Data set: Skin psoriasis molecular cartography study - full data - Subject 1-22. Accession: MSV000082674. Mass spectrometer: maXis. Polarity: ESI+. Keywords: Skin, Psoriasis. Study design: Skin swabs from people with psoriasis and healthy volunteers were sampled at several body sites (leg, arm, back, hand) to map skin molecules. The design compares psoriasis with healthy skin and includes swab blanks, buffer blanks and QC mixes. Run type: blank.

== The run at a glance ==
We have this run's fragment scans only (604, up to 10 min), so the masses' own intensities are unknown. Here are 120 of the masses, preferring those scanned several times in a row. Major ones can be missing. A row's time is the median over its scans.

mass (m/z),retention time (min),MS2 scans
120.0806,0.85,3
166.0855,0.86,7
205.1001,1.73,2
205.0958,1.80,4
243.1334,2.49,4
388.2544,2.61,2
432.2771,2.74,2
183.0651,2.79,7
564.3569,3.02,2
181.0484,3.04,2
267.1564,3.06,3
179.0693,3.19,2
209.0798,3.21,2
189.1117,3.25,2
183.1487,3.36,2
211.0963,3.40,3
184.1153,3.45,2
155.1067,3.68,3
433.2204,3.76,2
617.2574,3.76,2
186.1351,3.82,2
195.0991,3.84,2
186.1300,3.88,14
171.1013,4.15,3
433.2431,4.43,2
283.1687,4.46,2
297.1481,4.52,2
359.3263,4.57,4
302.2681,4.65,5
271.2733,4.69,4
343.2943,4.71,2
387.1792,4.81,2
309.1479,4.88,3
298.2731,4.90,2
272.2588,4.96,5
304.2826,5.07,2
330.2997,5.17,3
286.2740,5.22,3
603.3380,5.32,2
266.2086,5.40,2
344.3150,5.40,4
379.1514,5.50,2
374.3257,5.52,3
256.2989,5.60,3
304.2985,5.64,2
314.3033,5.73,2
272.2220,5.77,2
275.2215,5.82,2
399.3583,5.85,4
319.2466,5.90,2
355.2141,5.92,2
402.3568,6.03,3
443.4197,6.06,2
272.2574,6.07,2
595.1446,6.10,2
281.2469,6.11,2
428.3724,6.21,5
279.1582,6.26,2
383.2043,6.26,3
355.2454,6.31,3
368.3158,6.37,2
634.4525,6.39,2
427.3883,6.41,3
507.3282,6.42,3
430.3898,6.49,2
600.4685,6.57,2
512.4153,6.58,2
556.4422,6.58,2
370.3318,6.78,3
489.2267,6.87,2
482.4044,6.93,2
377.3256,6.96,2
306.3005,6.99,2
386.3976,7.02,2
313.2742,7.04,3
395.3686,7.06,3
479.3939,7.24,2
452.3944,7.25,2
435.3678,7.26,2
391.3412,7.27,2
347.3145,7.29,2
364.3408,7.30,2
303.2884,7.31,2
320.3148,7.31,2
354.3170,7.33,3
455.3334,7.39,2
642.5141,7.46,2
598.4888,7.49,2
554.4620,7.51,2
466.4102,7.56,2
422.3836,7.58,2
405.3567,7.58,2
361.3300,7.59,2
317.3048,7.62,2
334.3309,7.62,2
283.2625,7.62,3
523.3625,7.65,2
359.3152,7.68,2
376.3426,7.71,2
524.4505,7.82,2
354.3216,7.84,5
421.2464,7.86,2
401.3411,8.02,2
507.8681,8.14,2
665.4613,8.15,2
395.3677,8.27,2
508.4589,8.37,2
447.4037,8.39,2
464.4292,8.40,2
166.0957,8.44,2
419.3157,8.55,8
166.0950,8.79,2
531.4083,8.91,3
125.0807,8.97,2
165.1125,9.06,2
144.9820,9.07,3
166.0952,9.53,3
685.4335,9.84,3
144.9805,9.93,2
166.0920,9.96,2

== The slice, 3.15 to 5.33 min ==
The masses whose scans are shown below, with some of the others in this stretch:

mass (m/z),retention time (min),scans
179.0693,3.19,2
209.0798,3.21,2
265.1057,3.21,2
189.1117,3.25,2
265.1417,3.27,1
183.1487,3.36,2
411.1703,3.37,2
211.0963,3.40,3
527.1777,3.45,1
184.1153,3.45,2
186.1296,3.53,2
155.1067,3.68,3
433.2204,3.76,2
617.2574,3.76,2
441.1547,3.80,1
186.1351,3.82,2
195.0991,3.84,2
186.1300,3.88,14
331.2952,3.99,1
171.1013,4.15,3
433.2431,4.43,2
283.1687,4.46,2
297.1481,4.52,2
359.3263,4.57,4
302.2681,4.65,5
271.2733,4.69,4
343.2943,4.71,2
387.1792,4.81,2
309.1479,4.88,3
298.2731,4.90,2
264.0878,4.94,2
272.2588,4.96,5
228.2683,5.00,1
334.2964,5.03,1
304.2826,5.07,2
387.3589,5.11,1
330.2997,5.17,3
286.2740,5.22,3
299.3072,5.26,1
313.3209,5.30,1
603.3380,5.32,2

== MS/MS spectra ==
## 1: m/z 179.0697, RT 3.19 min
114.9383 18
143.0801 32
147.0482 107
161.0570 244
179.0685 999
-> Tentative composition C10H11O3+.

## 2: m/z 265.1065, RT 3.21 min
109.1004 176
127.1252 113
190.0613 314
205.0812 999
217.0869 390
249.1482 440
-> The ion is C14H17O5+. A better scan would help confirm this.

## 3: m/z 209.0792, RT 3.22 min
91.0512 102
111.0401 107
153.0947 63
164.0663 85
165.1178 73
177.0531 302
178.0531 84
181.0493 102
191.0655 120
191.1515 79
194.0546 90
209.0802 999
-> Tentative composition C11H13O4+.

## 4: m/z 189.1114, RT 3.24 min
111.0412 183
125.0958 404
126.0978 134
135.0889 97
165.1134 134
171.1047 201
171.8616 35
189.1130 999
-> Ion C9H17O4+, likely [M+H]+ of C9H16O4; structure open.

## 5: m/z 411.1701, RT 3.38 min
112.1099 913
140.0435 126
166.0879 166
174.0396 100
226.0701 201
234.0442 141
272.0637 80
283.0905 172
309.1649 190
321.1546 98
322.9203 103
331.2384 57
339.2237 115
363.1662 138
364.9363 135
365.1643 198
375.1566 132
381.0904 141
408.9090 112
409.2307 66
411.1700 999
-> Tentative composition C17H32ClN2O5S+.

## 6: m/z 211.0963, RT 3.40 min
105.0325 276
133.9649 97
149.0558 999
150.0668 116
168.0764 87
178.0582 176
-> The ion is C11H15O4+. A better scan would help confirm this. Some main peaks are unassigned, so the spectrum may be mixed.

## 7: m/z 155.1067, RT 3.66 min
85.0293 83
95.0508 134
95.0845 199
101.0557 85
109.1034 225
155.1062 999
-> Ion C9H15O2+, likely [M+H]+ of C9H14O2; structure open.

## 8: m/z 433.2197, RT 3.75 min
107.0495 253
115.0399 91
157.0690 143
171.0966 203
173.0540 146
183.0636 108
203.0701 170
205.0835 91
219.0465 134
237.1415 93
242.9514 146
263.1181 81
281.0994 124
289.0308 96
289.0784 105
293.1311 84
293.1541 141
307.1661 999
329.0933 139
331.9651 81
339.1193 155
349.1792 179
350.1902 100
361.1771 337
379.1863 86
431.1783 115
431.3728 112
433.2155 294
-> Tentative composition C24H33O7+. A better scan would help confirm this. Some main peaks are unassigned, so the spectrum may be mixed.

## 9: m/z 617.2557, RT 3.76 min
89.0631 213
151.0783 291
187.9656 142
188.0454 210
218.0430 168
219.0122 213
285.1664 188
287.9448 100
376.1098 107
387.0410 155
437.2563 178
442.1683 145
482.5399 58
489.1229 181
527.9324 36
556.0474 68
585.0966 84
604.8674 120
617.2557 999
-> Tentative composition C30H42NaO12+. A better scan would help confirm this.

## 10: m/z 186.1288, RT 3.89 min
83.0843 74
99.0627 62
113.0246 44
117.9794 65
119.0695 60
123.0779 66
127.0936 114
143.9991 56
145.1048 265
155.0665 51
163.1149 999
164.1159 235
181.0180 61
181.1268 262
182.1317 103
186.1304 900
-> By mass alone: 83.0843 C6H11+.

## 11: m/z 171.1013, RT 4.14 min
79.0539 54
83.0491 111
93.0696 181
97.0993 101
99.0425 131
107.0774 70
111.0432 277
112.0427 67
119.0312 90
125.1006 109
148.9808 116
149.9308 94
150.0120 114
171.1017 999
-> Ion C9H15O3+, likely [M+H]+ of C9H14O3; structure open.

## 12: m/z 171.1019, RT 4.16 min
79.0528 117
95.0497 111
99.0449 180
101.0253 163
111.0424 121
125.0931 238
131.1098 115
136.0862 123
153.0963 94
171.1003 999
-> Ion C9H15O3+, likely [M+H]+ of C9H14O3; structure open.

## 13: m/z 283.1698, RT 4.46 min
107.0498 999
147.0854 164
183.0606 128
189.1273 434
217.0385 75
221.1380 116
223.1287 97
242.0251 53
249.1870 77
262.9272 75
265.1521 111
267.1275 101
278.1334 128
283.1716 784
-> By mass alone: 107.0498 C7H7O+. Candidate ion formulas, none certain: C19H23O2+ 0.34.

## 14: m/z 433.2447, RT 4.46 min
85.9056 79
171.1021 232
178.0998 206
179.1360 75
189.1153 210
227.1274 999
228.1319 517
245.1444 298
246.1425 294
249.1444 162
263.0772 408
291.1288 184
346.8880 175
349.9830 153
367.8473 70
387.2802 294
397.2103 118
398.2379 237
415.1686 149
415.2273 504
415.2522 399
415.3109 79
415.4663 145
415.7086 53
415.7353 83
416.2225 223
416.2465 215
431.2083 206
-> The ion is C21H37O9+. A better scan would help confirm this. Some main peaks are unassigned, so the spectrum may be mixed.

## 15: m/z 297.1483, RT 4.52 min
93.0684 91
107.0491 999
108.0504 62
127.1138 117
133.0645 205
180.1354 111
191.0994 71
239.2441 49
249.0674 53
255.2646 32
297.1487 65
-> Ion C19H21O3+, likely [M+H]+ of C19H20O3; structure open. A better scan would help confirm this. Confidence 0.80.
Peak assignments: 297.1487 C19H21O3+ (precursor); 133.0645 C9H9O+; 107.0491 C7H7O+
Candidates for C19H20O3 [M+H]+, with the chance of each: 0.29 Platyphyllenone, O=C(C=CCCc1ccc(O)cc1)CCc1ccc(O)cc1; 0.71 not listed

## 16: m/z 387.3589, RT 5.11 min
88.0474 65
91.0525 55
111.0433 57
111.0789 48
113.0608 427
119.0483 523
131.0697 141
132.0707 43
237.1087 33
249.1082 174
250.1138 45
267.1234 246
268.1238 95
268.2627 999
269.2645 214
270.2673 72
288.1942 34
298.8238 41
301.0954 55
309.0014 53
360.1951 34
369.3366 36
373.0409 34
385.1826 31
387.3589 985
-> Tentatively CCCCCCCCCCCCCC(=O)NCCC[N+](C)(C)CC(O)CO or a related isomer (C22H47N2O3, [M]+). A better scan would help confirm this. Confidence 0.64.
Peak assignments: 387.3589 C22H47N2O3+ (precursor); 268.2627 C17H34NO+; 131.0697 C6H11O3+; 119.0483 C8H7O+; 113.0608 C6H9O2+; 111.0433 C6H7O2+

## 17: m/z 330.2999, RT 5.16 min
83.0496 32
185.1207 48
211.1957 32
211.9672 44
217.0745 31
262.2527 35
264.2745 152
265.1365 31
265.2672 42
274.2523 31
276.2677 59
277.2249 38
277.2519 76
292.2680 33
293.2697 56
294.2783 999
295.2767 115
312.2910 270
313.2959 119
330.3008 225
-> Ion C19H40NO3+, likely [M+H]+ of C19H39NO3; structure open. Confidence 0.94.
Peak assignments: 330.3008 C19H40NO3+ (precursor); 312.2910 C19H38NO2+ loss of H2O; 294.2783 C19H36NO+ loss of 2 H2O; 277.2519 C19H33O+ loss of 2 H2O + NH3; 276.2677 C19H34N+ loss of 3 H2O

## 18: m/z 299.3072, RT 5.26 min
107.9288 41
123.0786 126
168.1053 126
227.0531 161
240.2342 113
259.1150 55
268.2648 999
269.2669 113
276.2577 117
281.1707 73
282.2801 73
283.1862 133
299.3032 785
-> Ion C18H39N2O+, likely [M+H]+ of C18H38N2O; structure open. A better scan would help confirm this. Confidence 0.91.
Peak assignments: 299.3032 C18H39N2O+ (precursor); 282.2801 C18H36NO+ loss of NH3; 268.2648 C17H34NO+ loss of CH5N
Candidates for C18H38N2O [M+H]+, with the chance of each: 0.35 N-[3-(methylamino)propyl]tetradecanamide, CCCCCCCCCCCCCC(=O)NCCCNC; 0.65 not listed

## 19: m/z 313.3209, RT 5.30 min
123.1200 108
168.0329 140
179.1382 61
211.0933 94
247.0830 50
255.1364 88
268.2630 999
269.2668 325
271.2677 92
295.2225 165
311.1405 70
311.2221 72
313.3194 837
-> Ion C19H41N2O+, likely [M+H]+ of C19H40N2O; structure open. Confidence 0.93.
Peak assignments: 313.3194 C19H41N2O+ (precursor); 268.2630 C17H34NO+ loss of C2H7N
Candidates for C19H40N2O [M+H]+, with the chance of each: 0.24 N-[3-(dimethylamino)propyl]tetradecanamide, CCCCCCCCCCCCCC(=O)NCCCN(C)C; 0.04 N-[2-(dimethylamino)ethyl]pentadecanamide, CCCCCCCCCCCCCCC(=O)NCCN(C)C; 0.72 not listed

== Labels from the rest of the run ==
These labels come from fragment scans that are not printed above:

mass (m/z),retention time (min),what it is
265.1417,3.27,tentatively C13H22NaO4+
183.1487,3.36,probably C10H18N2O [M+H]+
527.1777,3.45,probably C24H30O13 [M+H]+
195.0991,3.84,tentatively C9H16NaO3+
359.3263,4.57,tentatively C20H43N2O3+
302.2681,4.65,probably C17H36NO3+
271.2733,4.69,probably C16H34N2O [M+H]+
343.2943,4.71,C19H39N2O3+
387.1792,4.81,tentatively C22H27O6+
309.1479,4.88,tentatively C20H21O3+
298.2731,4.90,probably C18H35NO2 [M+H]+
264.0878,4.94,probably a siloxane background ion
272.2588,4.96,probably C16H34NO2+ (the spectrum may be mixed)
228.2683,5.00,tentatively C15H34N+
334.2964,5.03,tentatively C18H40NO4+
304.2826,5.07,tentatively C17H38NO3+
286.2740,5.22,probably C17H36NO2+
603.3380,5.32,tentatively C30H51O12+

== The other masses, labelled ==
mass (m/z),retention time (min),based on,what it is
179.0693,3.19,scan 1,tentatively C10H11O3+
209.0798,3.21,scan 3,tentatively C11H13O4+
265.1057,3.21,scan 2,probably C14H17O5+
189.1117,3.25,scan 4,probably C9H16O4 [M+H]+
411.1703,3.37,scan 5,tentatively C17H32ClN2O5S+
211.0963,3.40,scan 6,probably C11H15O4+ (the spectrum may be mixed)
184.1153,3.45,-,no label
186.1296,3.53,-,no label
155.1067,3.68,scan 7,probably C9H14O2 [M+H]+
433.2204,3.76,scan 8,tentatively C24H33O7+ (the spectrum may be mixed)
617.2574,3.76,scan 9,tentatively C30H42NaO12+
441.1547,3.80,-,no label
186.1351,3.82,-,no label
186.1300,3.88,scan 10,no label
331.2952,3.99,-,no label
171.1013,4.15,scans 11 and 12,probably C9H14O3 [M+H]+
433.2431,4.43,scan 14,probably C21H37O9+ (the spectrum may be mixed)
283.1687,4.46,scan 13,no label
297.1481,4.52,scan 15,probably C19H20O3 [M+H]+
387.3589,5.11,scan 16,"tentatively CCCCCCCCCCCCCC(=O)NCCC[N+](C)(C)CC(O)CO or an isomer, C22H47N2O3 [M]+, usually a lab contaminant"
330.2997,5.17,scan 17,probably C19H39NO3 [M+H]+
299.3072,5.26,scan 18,probably C18H38N2O [M+H]+
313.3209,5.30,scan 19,probably C19H40N2O [M+H]+